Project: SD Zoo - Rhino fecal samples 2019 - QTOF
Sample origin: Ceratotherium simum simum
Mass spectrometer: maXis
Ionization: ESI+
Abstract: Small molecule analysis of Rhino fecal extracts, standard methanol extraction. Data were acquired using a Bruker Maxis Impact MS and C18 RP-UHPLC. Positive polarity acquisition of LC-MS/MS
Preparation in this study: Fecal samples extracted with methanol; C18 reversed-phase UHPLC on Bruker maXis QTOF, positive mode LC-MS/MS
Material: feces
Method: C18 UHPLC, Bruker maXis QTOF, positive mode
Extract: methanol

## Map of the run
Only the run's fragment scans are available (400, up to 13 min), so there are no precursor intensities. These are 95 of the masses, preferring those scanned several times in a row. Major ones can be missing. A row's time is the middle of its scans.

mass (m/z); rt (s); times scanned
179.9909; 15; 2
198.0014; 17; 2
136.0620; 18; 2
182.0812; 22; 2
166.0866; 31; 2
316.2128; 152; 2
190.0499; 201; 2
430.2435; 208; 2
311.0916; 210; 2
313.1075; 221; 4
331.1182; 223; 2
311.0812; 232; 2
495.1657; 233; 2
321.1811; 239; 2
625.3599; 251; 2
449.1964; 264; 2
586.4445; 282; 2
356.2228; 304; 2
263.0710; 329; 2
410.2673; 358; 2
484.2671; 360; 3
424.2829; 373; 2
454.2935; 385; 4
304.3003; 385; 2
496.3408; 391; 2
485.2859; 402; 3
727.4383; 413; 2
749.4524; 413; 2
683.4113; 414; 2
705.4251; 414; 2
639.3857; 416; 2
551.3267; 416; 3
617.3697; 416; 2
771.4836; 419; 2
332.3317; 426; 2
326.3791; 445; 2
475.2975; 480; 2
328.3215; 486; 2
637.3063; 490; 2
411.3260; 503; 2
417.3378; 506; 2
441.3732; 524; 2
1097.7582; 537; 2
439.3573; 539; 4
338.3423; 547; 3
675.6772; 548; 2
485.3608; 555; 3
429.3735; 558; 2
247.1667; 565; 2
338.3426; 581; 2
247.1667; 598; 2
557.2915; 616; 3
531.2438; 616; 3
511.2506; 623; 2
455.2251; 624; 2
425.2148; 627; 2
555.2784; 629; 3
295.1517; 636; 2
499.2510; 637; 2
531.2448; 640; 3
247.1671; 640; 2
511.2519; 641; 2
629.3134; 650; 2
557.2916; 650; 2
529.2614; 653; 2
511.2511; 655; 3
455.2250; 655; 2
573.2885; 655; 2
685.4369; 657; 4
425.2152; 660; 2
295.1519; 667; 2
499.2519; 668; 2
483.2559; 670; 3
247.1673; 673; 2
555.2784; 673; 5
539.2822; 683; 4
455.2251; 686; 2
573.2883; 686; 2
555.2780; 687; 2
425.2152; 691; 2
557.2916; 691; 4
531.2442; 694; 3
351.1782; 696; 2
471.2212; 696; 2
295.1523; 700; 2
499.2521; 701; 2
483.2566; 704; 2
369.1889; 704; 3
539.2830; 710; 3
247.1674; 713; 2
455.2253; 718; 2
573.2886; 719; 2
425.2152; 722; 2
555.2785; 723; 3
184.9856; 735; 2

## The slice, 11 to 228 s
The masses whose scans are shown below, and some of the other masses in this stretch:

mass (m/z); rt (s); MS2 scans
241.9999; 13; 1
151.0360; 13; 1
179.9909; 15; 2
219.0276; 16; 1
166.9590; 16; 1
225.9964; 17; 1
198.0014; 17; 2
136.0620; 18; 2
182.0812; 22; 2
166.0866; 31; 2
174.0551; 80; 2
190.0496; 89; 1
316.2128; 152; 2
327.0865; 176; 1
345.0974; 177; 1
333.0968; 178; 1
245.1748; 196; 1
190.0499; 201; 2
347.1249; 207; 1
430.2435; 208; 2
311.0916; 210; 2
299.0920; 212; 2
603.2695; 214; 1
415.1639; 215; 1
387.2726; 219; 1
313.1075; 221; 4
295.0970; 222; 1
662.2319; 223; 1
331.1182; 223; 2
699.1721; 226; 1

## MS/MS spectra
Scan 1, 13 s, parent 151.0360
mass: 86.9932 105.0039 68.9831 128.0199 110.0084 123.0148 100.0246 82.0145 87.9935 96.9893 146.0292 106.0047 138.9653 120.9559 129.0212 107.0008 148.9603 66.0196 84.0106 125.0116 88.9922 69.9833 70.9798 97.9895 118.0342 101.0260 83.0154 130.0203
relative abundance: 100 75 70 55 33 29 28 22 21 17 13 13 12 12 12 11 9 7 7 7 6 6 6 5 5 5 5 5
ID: Probably not a sample metabolite as such: magnesium adduct ion, MgC5H7N2O2+.

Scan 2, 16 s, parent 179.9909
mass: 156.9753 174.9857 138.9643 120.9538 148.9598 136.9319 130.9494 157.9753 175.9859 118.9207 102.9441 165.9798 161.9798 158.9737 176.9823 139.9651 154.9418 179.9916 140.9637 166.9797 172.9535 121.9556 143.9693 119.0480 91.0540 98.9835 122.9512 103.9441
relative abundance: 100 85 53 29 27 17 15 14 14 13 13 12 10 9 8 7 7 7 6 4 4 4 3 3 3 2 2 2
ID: Reads as inorganic or metal-containing ion.

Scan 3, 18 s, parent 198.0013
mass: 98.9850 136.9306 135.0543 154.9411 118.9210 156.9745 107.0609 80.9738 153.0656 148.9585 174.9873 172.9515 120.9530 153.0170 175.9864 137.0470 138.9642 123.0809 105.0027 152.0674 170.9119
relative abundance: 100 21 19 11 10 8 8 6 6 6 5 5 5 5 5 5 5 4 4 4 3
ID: Reads as inorganic or metal-containing ion.

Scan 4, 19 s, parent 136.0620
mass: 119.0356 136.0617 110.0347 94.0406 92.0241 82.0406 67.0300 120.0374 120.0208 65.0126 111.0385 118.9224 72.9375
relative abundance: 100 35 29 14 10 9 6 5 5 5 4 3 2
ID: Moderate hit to Adenine, c1nc2c(N)ncnc2[nH]1; C5H5N5 as [M+H]+. The formula is firmer than the structure. (Organoheterocyclic compounds > Imidazopyrimidines).
Peak assignments: 67.0300 C3H3N2+ (loss of C2H3N3); 82.0406 C3H4N3+ (loss of C2H2N2); 92.0241 C4H2N3+ (loss of CH4N2); 94.0406 C4H4N3+ (loss of CH2N2); 119.0356 C5H3N4+ (loss of NH3); 136.0617 C5H6N5+ (precursor)

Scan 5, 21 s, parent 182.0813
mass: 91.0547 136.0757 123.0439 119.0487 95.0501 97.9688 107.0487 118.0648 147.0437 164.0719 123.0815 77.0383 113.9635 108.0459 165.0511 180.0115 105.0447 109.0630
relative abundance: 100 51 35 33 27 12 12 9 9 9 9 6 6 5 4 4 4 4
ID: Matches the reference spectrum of Tyrosine. Formula C9H11NO3, ion [M+H]+, structure NC(Cc1ccc(O)cc1)C(=O)O. Class: Carboxylic acids and derivatives.
Peak assignments: 77.0383 C6H5+ phenyl; 91.0547 C7H7+ benzyl/tropylium; 95.0501 C6H7O+ from *c1ccc(O)cc1; 107.0487 C7H7O+ hydroxybenzyl; 118.0648 C8H8N+ (loss of CH2O2 + H2O); 119.0487 C8H7O+ (loss of CH5NO2); 136.0757 C8H10NO+ tyrosine immonium; 147.0437 C9H7O2+ (loss of H2O + NH3)

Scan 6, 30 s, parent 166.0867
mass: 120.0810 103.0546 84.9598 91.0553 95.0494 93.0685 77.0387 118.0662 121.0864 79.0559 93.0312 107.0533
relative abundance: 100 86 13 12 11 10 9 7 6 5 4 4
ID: Level 2: Phenylalanine | C9H11NO2 | [M+H]+ | NC(Cc1ccccc1)C(=O)O Stereochemistry is not determined. Compound class: Carboxylic acids and derivatives.
Peak assignments: 91.0553 C7H7+ benzyl/tropylium; 95.0494 C6H7O+ (loss of C3H5NO); 103.0546 C8H7+ (loss of CH5NO2); 118.0662 C8H8N+ (loss of CH4O2); 120.0810 C8H10N+ phenylalanine immonium

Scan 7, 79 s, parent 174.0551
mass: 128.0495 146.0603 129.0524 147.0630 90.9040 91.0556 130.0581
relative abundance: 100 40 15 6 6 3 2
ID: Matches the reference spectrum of 2-quinolinecarboxylic acid. Formula C10H7NO2, ion [M+H]+, structure O=C(O)c1ccc2ccccc2n1. No standard was run, so an isomer is possible. Class: Quinolines and derivatives.
Peak assignments: 128.0495 C9H6N+ (loss of CH2O2); 146.0603 C9H8NO+ (loss of CO)

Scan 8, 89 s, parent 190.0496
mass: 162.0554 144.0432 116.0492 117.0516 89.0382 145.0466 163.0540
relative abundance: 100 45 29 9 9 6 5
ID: Tentatively Kynurenic acid, O=C(O)c1cc(=O)c2ccccc2[nH]1 or a related isomer (C10H7NO3, [M+H]+). Likely class: Quinolines and derivatives.
Chance of each structure for C10H7NO3 [M+H]+: Kynurenic acid, O=C(O)c1cc(=O)c2ccccc2[nH]1 39%; 8-hydroxy-2-quinolinecarboxylic acid, O=C(O)c1ccc2cccc(O)c2n1 5%; none of these 56%
Peak assignments: 89.0382 C7H5+; 116.0492 C8H6N+ (loss of C2H2O3); 162.0554 C9H8NO2+ (loss of CO)

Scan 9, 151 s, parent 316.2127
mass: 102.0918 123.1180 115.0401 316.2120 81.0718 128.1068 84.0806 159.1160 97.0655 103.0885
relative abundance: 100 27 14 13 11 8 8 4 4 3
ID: Ion C16H30NO5+, likely [M+H]+ of C16H29NO5; structure open. Likely class: Fatty Acyls.
Chance of each structure for C16H29NO5 [M+H]+: COC(=O)CCC(=O)OCCN1C(C)(C)CC(O)CC1(C)C 11%; CC1(C)CC(OC(=O)CCCC(=O)O)CC(C)(C)N1CCO (in silico) 3%; COC(=O)CCC(=O)OC1CC(C)(C)N(CCO)C(C)(C)C1 (in silico) 3%; none of these 83%
Peak assignments: 84.0806 C5H10N+; 102.0918 C5H12NO+; 115.0401 C5H7O3+; 123.1180 C9H15+; 128.1068 C7H14NO+; 316.2120 C16H30NO5+ (precursor)

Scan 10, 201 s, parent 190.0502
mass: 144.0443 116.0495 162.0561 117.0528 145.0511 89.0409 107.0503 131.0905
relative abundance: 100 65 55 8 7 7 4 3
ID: C10H7NO3, seen as [M+H]+. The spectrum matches Kynurenic acid, O=C(O)c1cc(O)c2ccccc2n1 (MSI level 2). Belongs to Quinolines and derivatives.
Peak assignments: 116.0495 C8H6N+ (loss of C2H2O3); 144.0443 C9H6NO+ (loss of CH2O2); 162.0561 C9H8NO2+ (loss of CO)

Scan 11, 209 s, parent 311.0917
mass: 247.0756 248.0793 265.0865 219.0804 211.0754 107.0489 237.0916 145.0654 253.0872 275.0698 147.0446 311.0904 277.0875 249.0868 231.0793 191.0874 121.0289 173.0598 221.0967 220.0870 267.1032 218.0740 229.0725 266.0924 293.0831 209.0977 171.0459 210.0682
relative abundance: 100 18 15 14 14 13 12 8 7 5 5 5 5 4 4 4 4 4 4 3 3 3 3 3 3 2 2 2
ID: Ion C18H15O5+, likely [M+H]+ of C18H14O5; structure open.
Peak assignments: 107.0489 C7H7O+; 145.0654 C10H9O+; 147.0446 C9H7O2+; 211.0754 C14H11O2+; 219.0804 C16H11O+ (loss of C2H4O4); 237.0916 C16H13O2+ (loss of C2H2O3); 247.0756 C17H11O2+ (loss of CH2O2 + H2O); 253.0872 C16H13O3+ (loss of C2H2O2); 265.0865 C17H13O3+ (loss of CH2O2); 275.0698 C18H11O3+ (loss of 2 H2O); 311.0904 C18H15O5+ (precursor)

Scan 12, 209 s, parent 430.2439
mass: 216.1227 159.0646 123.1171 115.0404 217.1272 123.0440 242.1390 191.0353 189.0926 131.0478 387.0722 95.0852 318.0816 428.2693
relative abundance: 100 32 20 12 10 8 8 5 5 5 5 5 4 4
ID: [M+H]+ of C21H35NO8, probably COC(=O)CCC(=O)OCCN1C(C)(C)CC(OC(=O)CCC(=O)OC)CC1(C)C. Likely class: Carboxylic acids and derivatives.
Chance of each structure for C21H35NO8 [M+H]+: COC(=O)CCC(=O)OCCN1C(C)(C)CC(OC(=O)CCC(=O)OC)CC1(C)C 76%; none of these 24%
Peak assignments: 95.0852 C7H11+; 123.1171 C9H15+; 159.0646 C7H11O4+ from *CCOC(=O)CCC(=O)OC; 191.0353 C10H7O4+; 216.1227 C10H18NO4+; 242.1390 C12H20NO4+

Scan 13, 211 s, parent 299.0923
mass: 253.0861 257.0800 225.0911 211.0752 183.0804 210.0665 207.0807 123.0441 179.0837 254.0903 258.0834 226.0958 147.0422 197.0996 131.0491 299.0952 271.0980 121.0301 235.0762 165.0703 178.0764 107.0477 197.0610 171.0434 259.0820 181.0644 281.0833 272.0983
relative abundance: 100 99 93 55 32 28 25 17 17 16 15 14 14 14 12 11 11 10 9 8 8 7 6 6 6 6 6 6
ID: Ion formula C17H15O5+; adduct and structure open.
Peak assignments: 131.0491 C9H7O+; 165.0703 C13H9+; 181.0644 C13H9O+; 183.0804 C13H11O+; 197.0610 C13H9O2+; 207.0807 C15H11O+ (loss of C2H4O4); 211.0752 C14H11O2+ (loss of C3H4O3); 225.0911 C15H13O2+ (loss of C2H2O3); 235.0762 C16H11O2+ (loss of CH2O2 + H2O); 253.0861 C16H13O3+ (loss of CH2O2); 271.0980 C16H15O4+ (loss of CO); 299.0952 C17H15O5+ (precursor)

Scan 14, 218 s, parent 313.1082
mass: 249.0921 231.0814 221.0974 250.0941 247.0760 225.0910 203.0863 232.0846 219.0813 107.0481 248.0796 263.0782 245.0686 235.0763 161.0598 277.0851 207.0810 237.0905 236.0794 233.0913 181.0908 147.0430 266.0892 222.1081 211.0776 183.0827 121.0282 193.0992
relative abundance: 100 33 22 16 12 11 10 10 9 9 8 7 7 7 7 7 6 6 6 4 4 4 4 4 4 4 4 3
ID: Ion C18H17O5+, likely [M+H]+ of C18H16O5; structure open.
Peak assignments: 161.0598 C10H9O2+; 203.0863 C16H11+; 207.0810 C15H11O+; 219.0813 C16H11O+ (loss of C2H6O4); 221.0974 C16H13O+ (loss of C2H4O4); 225.0910 C15H13O2+ (loss of C3H4O3); 231.0814 C17H11O+; 235.0763 C16H11O2+ (loss of C2H6O3); 237.0905 C16H13O2+ (loss of C2H4O3); 247.0760 C17H11O2+; 249.0921 C17H13O2+ (loss of CH2O2 + H2O)

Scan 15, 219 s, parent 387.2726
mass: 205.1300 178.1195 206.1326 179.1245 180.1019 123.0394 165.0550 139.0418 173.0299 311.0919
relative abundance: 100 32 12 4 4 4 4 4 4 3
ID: Ion formula probably C20H36N4NaO2+. This scan alone may not settle the call.

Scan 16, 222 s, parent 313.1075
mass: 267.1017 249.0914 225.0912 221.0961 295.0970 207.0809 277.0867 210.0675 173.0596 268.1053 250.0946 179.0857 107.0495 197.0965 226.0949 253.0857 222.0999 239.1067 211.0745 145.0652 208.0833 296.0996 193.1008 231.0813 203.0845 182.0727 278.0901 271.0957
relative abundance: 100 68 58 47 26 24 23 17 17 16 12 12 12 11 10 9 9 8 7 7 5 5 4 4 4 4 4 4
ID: Ion formula C18H17O5+; adduct and structure open.
Peak assignments: 107.0495 C7H7O+; 145.0652 C10H9O+; 173.0596 C11H9O2+; 179.0857 C14H11+; 193.1008 C15H13+; 197.0965 C14H13O+; 207.0809 C15H11O+; 210.0675 C14H10O2+•; 221.0961 C16H13O+ (loss of C2H4O4); 225.0912 C15H13O2+ (loss of C3H4O3); 231.0813 C17H11O+; 239.1067 C16H15O2+ (loss of C2H2O3); 249.0914 C17H13O2+ (loss of CH2O2 + H2O); 253.0857 C16H13O3+ (loss of C2H4O2); 267.1017 C17H15O3+ (loss of CH2O2); 277.0867 C18H13O3+ (loss of 2 H2O); 295.0970 C18H15O4+ (loss of H2O)

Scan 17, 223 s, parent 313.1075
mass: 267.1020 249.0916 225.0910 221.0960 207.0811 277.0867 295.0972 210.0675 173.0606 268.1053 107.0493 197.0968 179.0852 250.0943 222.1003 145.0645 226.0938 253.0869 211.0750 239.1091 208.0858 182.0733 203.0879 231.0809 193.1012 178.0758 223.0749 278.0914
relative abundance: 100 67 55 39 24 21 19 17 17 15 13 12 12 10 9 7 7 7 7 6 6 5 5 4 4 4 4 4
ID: Ion formula C18H17O5+; adduct and structure open.
Peak assignments: 107.0493 C7H7O+; 145.0645 C10H9O+; 173.0606 C11H9O2+; 179.0852 C14H11+; 193.1012 C15H13+; 197.0968 C14H13O+; 207.0811 C15H11O+; 210.0675 C14H10O2+•; 211.0750 C14H11O2+; 221.0960 C16H13O+ (loss of C2H4O4); 225.0910 C15H13O2+ (loss of C3H4O3); 231.0809 C17H11O+; 249.0916 C17H13O2+ (loss of CH2O2 + H2O); 253.0869 C16H13O3+ (loss of C2H4O2); 267.1020 C17H15O3+ (loss of CH2O2); 277.0867 C18H13O3+ (loss of 2 H2O); 295.0972 C18H15O4+ (loss of H2O)

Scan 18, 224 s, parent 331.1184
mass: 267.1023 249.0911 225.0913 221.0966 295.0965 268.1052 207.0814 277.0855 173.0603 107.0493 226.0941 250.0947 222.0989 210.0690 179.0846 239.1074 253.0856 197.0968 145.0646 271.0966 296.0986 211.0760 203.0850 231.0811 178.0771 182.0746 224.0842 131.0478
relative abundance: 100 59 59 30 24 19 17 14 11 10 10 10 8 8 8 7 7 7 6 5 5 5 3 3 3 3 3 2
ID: Ion C18H19O6+, likely [M+H]+ of C18H18O6; structure open.
Peak assignments: 107.0493 C7H7O+; 145.0646 C10H9O+; 173.0603 C11H9O2+; 197.0968 C14H13O+; 207.0814 C15H11O+; 211.0760 C14H11O2+; 221.0966 C16H13O+; 225.0913 C15H13O2+; 239.1074 C16H15O2+ (loss of C2H4O4); 249.0911 C17H13O2+; 253.0856 C16H13O3+ (loss of C2H6O3); 267.1023 C17H15O3+ (loss of CH2O2 + H2O); 271.0966 C16H15O4+ (loss of C2H4O2); 277.0855 C18H13O3+ (loss of 3 H2O); 295.0965 C18H15O4+ (loss of 2 H2O)

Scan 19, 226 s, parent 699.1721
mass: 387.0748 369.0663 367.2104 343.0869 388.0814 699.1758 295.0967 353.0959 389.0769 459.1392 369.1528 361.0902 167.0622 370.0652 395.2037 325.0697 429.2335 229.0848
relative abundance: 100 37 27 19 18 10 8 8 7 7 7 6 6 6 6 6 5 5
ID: Candidate ion formulas, none certain: C29H35N2O16S+, score 0.26. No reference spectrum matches.

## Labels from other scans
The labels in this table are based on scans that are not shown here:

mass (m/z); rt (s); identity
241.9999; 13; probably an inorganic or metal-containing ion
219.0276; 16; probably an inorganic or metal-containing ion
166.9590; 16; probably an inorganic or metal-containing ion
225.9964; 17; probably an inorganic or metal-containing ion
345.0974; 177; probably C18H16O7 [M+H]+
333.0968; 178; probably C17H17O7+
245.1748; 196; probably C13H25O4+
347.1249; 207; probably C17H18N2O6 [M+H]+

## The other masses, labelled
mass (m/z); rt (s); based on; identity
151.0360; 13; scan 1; probably a magnesium adduct ion
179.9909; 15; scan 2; probably an inorganic or metal-containing ion
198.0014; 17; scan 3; probably an inorganic or metal-containing ion
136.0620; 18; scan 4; tentatively Adenine or an isomer, C5H5N5 [M+H]+
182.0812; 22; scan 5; putatively Tyrosine, C9H11NO3 [M+H]+
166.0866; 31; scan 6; putatively Phenylalanine, C9H11NO2 [M+H]+
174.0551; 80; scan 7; putatively 2-quinolinecarboxylic acid, C10H7NO2 [M+H]+
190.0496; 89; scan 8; tentatively Kynurenic acid or an isomer, C10H7NO3 [M+H]+
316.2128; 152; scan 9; probably C16H29NO5 [M+H]+
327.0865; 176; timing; probably [M+H-H2O]+ of the molecule that gives 345.0974 (C18H16O7)
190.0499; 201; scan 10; putatively Kynurenic acid, C10H7NO3 [M+H]+
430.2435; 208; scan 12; likely COC(=O)CCC(=O)OCCN1C(C)(C)CC(OC(=O)CCC(=O)OC)CC1(C)C, C21H35NO8 [M+H]+, usually a lab contaminant
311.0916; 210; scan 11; probably C18H14O5 [M+H]+
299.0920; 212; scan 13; C17H15O5+
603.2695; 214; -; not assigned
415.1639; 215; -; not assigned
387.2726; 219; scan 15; tentatively C20H36N4NaO2+
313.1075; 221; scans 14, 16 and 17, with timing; probably [M+H-H2O]+ of the molecule that gives 331.1182 (C18H18O6)
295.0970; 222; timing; probably [M+H-2H2O]+ of the molecule that gives 331.1182 (C18H18O6)
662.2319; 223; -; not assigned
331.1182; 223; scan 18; probably C18H18O6 [M+H]+
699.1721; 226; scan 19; not assigned

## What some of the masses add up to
- At 177 s, 2 masses probably come from one molecule, C18H16O7: 345.0974 [M+H]+ and 327.0865 [M+H-H2O]+.
- At 223 s, 3 masses probably come from one molecule, C18H18O6: 331.1182 [M+H]+, 313.1075 [M+H-H2O]+ and 295.0970 [M+H-2H2O]+.